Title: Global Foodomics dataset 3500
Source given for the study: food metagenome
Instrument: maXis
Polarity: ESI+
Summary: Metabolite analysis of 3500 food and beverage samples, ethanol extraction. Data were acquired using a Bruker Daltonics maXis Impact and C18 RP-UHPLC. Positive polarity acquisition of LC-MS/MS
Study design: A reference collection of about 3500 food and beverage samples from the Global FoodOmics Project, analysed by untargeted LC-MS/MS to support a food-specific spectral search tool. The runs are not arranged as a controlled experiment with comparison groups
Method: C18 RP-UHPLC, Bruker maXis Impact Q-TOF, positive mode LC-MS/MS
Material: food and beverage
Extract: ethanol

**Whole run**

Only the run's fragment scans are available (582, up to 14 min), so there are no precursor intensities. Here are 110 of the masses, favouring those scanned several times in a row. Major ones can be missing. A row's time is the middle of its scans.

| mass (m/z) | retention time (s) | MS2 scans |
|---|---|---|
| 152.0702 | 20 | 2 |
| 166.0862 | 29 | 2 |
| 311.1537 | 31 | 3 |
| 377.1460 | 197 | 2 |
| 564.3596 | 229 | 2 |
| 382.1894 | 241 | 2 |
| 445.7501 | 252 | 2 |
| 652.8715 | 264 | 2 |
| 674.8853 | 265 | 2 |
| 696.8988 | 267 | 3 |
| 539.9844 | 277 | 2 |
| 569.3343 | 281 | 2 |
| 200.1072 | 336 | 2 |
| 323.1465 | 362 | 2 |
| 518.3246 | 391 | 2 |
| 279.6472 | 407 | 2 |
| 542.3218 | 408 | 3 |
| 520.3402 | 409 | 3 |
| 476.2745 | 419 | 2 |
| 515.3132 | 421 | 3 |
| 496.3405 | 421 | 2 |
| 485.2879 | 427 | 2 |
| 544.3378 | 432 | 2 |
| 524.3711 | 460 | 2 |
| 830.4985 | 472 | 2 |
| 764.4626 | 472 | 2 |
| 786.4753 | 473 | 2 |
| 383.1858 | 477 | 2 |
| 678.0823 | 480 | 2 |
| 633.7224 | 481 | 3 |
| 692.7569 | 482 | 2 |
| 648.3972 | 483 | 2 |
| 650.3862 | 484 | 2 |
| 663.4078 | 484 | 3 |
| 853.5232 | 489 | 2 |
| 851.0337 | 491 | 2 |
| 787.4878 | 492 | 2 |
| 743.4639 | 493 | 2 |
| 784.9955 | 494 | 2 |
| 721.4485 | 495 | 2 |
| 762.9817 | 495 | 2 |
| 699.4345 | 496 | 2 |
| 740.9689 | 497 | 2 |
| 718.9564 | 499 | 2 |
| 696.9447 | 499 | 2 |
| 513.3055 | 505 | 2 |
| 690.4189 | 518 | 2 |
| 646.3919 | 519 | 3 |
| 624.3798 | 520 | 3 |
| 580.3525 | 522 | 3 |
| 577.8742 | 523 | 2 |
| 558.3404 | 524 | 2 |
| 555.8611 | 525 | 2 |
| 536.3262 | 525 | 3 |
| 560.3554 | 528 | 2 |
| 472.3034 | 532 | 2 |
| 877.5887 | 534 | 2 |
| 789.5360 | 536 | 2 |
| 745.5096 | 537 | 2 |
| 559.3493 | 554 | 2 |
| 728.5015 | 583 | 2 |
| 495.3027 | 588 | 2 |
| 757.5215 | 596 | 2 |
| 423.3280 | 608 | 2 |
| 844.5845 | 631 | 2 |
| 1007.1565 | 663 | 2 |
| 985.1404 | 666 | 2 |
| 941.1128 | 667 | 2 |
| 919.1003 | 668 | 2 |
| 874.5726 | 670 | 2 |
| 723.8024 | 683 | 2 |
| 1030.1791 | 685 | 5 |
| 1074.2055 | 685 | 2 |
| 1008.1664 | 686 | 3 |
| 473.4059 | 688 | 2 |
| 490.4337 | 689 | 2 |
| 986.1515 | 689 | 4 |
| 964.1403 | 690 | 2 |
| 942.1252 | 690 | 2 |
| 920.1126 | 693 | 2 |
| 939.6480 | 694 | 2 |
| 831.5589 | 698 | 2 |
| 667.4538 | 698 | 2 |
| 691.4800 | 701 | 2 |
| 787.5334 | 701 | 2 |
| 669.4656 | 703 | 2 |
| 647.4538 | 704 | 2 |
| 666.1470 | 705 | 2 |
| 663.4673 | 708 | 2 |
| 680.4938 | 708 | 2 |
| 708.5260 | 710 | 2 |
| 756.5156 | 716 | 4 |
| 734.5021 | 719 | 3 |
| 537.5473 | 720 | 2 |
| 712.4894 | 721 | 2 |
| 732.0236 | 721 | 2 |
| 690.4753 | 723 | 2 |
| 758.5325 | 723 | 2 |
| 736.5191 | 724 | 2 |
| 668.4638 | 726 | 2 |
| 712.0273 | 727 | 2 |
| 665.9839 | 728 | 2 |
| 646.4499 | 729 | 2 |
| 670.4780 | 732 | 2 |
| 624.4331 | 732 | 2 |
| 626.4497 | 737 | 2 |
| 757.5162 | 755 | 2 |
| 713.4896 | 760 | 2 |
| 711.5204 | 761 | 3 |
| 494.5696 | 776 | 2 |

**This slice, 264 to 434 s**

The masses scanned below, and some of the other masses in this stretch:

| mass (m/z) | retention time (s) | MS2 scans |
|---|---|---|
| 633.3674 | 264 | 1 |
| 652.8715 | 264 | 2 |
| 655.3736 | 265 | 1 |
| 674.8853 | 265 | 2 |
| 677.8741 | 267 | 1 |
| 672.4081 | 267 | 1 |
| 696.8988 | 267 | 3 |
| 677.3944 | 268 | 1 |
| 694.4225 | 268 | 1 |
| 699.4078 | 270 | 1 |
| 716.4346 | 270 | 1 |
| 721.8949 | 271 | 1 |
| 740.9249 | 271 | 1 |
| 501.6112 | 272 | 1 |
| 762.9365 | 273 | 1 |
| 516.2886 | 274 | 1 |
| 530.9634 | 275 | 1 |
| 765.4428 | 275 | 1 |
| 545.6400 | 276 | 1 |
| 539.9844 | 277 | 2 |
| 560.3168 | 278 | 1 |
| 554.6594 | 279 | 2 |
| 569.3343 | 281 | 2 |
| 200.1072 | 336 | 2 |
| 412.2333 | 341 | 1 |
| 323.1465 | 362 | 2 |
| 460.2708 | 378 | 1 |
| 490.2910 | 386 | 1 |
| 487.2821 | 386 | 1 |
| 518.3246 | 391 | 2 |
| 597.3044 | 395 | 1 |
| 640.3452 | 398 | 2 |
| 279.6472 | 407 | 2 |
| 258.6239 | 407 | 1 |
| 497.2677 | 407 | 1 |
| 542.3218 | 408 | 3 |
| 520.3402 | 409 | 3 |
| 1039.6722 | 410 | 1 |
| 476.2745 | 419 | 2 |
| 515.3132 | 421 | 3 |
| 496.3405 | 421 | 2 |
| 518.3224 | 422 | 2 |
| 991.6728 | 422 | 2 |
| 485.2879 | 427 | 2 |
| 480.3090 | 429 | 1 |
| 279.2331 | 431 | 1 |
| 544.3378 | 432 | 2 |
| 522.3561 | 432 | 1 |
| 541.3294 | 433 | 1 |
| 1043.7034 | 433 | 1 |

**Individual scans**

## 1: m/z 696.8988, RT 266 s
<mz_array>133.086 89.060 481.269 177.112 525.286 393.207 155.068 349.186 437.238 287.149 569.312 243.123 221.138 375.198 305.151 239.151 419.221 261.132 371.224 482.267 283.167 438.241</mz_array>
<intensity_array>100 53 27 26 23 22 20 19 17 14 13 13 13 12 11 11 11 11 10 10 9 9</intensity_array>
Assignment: No confident match or formula.

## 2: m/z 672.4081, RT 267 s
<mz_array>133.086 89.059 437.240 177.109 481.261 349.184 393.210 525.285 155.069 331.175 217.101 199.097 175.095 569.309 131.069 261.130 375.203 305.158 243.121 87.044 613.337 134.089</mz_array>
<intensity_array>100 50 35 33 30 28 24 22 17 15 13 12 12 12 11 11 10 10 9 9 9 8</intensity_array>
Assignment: Small ions: 89.059 C4H9O2+, 87.044 C4H7O2+. Commonly read as 89.059 (polyethylene glycol unit), though other structures fit.

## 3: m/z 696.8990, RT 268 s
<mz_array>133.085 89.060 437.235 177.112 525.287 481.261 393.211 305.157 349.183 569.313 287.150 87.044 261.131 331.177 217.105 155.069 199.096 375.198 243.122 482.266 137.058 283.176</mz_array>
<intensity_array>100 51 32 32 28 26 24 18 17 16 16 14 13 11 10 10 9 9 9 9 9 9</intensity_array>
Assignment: Small ions: 89.060 C4H9O2+, 87.044 C4H7O2+. Commonly read as 89.060 (polyethylene glycol unit), though other structures fit.

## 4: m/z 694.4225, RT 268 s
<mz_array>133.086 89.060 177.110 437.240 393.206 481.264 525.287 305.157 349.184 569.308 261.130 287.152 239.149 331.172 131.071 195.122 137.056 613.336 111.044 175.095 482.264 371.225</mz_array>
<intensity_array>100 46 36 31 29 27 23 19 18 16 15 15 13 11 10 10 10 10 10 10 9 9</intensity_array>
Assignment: Small ions: 111.044 C6H7O2+, 89.060 C4H9O2+. Commonly read as 89.060 (polyethylene glycol unit), though other structures fit.

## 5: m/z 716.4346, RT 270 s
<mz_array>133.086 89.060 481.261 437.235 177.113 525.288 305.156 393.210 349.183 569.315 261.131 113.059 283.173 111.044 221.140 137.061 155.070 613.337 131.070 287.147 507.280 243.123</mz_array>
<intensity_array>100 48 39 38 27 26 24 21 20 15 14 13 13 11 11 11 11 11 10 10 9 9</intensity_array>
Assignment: Best ion formula, uncertain: C36H58N7O8+. The call may need more than this one scan. (p = 0.51).
Fragment ions: 569.315: C25H43N7O8+•; 507.280: C25H39N4O7+; 437.235: C16H33N6O8+; 349.183: C12H25N6O6+; 305.156: C10H21N6O5+; 287.147: C12H21N3O5+•; 243.123: C13H15N4O+; 155.070: C8H11O3+; 131.070: C6H11O3+; 113.059: C6H9O2+; 111.044: C6H7O2+

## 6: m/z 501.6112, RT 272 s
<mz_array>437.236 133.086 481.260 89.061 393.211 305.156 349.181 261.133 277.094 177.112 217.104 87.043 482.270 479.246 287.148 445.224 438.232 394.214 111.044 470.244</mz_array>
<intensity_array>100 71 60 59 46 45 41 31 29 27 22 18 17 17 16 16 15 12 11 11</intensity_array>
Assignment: Small ions: 111.044 C6H7O2+.

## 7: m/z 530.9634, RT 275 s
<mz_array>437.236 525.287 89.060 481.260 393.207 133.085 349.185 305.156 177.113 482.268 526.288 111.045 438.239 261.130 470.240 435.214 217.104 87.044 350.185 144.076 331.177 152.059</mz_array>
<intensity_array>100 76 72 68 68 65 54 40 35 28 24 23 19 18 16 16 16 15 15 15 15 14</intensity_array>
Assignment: Small ions: 144.076 C5H10N3O2+, 89.060 C4H9O2+, 87.044 C4H7O2+. Commonly read as 89.060 (polyethylene glycol unit), though other structures fit.

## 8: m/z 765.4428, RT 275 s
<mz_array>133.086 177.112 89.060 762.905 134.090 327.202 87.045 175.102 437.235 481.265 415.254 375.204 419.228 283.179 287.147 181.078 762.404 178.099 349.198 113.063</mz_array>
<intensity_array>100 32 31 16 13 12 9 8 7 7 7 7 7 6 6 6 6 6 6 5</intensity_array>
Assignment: Small ions: 89.060 C4H9O2+. Commonly read as 89.060 (polyethylene glycol unit), though other structures fit.

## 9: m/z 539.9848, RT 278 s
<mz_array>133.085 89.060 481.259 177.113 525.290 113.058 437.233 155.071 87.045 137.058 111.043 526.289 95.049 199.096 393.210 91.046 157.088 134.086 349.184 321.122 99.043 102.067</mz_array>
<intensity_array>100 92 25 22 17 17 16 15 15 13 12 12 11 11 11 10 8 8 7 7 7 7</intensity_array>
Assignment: Small ions: 95.049 C6H7O+, 89.060 C4H9O2+. Commonly read as 89.060 (polyethylene glycol unit), though other structures fit.

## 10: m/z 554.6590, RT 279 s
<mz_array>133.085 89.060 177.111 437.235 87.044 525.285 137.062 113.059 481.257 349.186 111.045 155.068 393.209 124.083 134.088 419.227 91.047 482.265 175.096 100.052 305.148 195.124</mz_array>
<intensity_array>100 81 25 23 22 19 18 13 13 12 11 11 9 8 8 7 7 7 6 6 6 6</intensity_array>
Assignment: Small ions: 89.060 C4H9O2+, 87.044 C4H7O2+. Commonly read as 89.060 (polyethylene glycol unit), though other structures fit.

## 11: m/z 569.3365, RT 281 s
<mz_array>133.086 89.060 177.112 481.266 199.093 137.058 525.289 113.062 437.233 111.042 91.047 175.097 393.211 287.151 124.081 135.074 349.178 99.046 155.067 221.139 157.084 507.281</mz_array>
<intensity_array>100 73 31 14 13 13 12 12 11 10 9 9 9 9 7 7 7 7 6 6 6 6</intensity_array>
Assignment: Small ions: 89.060 C4H9O2+. Commonly read as 89.060 (polyethylene glycol unit), though other structures fit.

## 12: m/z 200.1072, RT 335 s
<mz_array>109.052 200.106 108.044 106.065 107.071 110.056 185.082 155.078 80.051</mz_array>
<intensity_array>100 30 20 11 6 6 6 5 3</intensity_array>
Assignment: Tentatively 3-(4-methylanilino)phenol, Cc1ccc(Nc2cccc(O)c2)cc1 or a related isomer (C13H13NO, [M+H]+). (p = 0.51). Likely class: Benzene and substituted derivatives.
Fragment ions: 200.106: C13H14NO+ precursor; 109.052: C6H7NO+•; 108.044: C6H6NO+ loss of C7H8; 106.065: C7H8N+ loss of C6H6O

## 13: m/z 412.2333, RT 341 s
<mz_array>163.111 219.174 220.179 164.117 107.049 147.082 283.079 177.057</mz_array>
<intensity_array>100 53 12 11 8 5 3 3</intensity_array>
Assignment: Best ion formula, uncertain: C21H34NO7+. (p = 0.59).
Fragment ions: 219.174: C15H23O+; 163.111: C11H15O+; 107.049: C7H7O+

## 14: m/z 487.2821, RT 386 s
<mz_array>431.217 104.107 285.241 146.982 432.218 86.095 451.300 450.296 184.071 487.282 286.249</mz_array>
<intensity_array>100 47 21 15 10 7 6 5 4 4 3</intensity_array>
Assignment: Precursor loses C4H8 to 431.217. Small ions: 104.107 C5H14NO+. Commonly read as 104.107 (choline), though other structures fit.

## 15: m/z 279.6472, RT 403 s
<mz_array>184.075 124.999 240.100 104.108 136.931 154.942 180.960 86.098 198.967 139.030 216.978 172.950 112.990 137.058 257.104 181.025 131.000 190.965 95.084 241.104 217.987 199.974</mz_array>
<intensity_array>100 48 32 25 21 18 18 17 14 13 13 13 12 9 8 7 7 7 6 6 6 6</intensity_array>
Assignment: Likely inorganic or metal-containing ion. A better scan would help confirm this. (p = 0.74)

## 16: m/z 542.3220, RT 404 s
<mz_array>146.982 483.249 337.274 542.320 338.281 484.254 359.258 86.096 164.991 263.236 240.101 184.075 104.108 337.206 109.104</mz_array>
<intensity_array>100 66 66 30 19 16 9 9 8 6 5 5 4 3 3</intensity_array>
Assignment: Ion C26H50NNaO7P+, likely [M+Na]+ of C26H50NO7P; structure open. (p = 1.00).
Fragment ions: 542.320: C26H50NNaO7P+ precursor; 359.258: C23H35O3+; 337.274: C21H37O3+; 263.236: C18H31O+; 240.101: C15H14NO2+; 184.075: C12H10NO+; 146.982: C2H5NaO4P+; 86.096: C5H12N+

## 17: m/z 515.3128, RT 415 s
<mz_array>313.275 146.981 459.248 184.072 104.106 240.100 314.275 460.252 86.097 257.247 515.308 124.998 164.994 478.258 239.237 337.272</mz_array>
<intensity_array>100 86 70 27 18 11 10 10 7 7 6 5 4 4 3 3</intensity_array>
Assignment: Precursor loses C4H8 to 459.248. Small ions: 104.106 C5H14NO+, 86.097 C5H12N+. Commonly read as 104.106 (choline), though other structures fit.

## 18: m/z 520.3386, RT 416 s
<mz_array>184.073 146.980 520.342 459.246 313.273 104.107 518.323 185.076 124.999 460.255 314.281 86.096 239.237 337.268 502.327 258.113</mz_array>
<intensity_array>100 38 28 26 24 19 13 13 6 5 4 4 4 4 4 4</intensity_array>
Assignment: This mass peaks at the same time as that of scan 16, and together they fit one molecule, C26H50NO7P, as [M+Na]+ there and [M+H]+ here. Tentatively the lipid LPC 18:2 (C26H50NO7P, [M+H]+). (p = 0.54).
Fragment ions: 520.342: C26H51NO7P+ precursor; 313.273: C19H37O3+; 239.237: C16H31O+; 184.073: C5H15NO4P+; 124.999: C2H6O4P+; 104.107: C5H14NO+; 86.096: C5H12N+

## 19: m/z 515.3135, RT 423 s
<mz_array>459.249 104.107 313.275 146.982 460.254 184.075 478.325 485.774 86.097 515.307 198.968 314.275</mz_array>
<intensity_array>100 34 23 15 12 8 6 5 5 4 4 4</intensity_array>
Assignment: Precursor loses C4H8 to 459.249. Small ions: 104.107 C5H14NO+. Commonly read as 104.107 (choline), though other structures fit.

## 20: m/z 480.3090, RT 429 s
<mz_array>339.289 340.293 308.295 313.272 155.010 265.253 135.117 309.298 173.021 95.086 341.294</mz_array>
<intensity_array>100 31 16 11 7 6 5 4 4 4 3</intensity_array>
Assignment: Lipid: LPE 18:1 (C23H46NO7P, [M+H]+). The chain is known only by its carbons and double bonds.
Fragment ions: 339.289: C21H39O3+; 313.272: C19H37O3+; 308.295: C20H38NO+; 155.010: C3H8O5P+; 135.117: C10H15+

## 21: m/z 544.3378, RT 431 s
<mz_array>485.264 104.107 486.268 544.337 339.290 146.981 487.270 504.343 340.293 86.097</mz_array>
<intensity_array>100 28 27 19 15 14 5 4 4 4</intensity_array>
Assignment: Ion C26H52NNaO7P+, likely [M+Na]+ of C26H52NO7P; structure open. (p = 0.99). Likely class: Glycerophospholipids.
Fragment ions: 485.264: C23H43NaO7P+ loss of C3H9N; 339.290: C21H39O3+; 146.981: C2H5NaO4P+; 104.107: C5H14NO+

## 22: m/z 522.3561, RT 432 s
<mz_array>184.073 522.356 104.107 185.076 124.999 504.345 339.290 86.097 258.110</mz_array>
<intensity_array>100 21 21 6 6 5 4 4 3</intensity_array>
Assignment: Elutes with scan 21, and together they fit one molecule, C26H52NO7P, as [M+Na]+ there and [M+H]+ here. lysophosphatidylcholine; LPC 18:1; C26H52NO7P; [M+H]+. The chain is known only by its carbons and double bonds.
Fragment ions: 522.356: C26H53NO7P+ precursor; 504.345: C26H51NO6P+ loss of H2O; 339.290: C21H39O3+; 184.073: C5H15NO4P+; 124.999: C2H6O4P+; 104.107: C5H14NO+

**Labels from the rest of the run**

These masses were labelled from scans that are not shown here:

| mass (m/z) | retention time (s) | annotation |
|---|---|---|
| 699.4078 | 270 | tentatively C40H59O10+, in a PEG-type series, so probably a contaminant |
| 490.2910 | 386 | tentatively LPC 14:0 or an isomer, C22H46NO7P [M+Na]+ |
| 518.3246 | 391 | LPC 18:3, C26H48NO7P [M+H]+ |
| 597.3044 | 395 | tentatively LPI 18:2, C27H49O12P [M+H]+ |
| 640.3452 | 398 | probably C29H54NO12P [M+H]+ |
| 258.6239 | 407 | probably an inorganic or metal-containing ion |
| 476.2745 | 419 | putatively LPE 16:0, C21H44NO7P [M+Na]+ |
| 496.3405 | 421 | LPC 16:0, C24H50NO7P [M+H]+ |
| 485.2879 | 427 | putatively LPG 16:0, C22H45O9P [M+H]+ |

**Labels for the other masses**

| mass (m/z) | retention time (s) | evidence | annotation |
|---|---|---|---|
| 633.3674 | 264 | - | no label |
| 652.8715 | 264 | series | likely an ethoxylated polymer, in a series 44.026 Da apart in neutral mass |
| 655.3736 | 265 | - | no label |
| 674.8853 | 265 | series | likely an ethoxylated polymer, in a series 44.026 Da apart in neutral mass |
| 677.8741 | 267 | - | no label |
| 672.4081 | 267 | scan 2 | no label |
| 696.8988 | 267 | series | likely an ethoxylated polymer, in a series 44.026 Da apart in neutral mass |
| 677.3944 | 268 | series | likely an ethoxylated polymer, in a series 44.026 Da apart in neutral mass |
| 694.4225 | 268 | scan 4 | no label |
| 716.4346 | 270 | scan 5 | tentatively C36H58N7O8+ |
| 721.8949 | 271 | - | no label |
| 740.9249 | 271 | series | likely an ethoxylated polymer, in a series 44.026 Da apart in neutral mass |
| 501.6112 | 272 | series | likely an ethoxylated polymer, in a series 44.026 Da apart in neutral mass |
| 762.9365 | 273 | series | likely an ethoxylated polymer, in a series 44.026 Da apart in neutral mass |
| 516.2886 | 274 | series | likely an ethoxylated polymer, in a series 44.026 Da apart in neutral mass |
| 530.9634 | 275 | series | likely an ethoxylated polymer, in a series 44.026 Da apart in neutral mass |
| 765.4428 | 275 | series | likely an ethoxylated polymer, in a series 44.026 Da apart in neutral mass |
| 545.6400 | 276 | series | likely an ethoxylated polymer, in a series 44.026 Da apart in neutral mass |
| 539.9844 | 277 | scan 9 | no label |
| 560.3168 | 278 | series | likely an ethoxylated polymer, in a series 44.026 Da apart in neutral mass |
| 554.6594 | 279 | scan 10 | no label |
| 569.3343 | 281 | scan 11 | no label |
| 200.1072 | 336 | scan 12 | tentatively 3-(4-methylanilino)phenol or an isomer, C13H13NO [M+H]+ |
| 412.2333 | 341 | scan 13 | tentatively C21H34NO7+ |
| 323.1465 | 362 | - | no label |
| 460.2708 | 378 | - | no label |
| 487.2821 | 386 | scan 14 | no label |
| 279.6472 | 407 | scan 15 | probably an inorganic or metal-containing ion |
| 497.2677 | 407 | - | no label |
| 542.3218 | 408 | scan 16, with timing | probably [M+Na]+ of the molecule that gives 520.3402 (tentatively LPC 18:2) |
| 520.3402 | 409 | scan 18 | tentatively LPC 18:2, C26H50NO7P [M+H]+ |
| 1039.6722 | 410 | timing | probably [2M+H]+ of the molecule that gives 520.3402 (tentatively LPC 18:2) |
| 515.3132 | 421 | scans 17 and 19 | no label |
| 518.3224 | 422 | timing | probably [M+Na]+ of the molecule that gives 496.3405 (LPC 16:0) |
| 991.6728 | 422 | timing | probably [2M+H]+ of the molecule that gives 496.3405 (LPC 16:0) |
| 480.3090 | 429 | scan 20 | LPE 18:1, C23H46NO7P [M+H]+ |
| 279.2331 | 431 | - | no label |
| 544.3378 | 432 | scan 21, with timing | probably [M+Na]+ of the molecule that gives 522.3561 (LPC 18:1) |
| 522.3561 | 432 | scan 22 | LPC 18:1, C26H52NO7P [M+H]+ |
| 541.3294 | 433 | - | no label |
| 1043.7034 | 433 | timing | probably [2M+H]+ of the molecule that gives 522.3561 (LPC 18:1) |

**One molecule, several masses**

- At 409 s, 3 masses probably come from one molecule, tentatively LPC 18:2 (C26H50NO7P): 520.3402 [M+H]+, 542.3218 [M+Na]+ and 1039.6722 [2M+H]+.
- At 421 s, 3 masses probably come from one molecule, LPC 16:0 (C24H50NO7P): 496.3405 [M+H]+, 518.3224 [M+Na]+ and 991.6728 [2M+H]+.
- At 432 s, 3 masses probably come from one molecule, LPC 18:1 (C26H52NO7P): 522.3561 [M+H]+, 544.3378 [M+Na]+ and 1043.7034 [2M+H]+.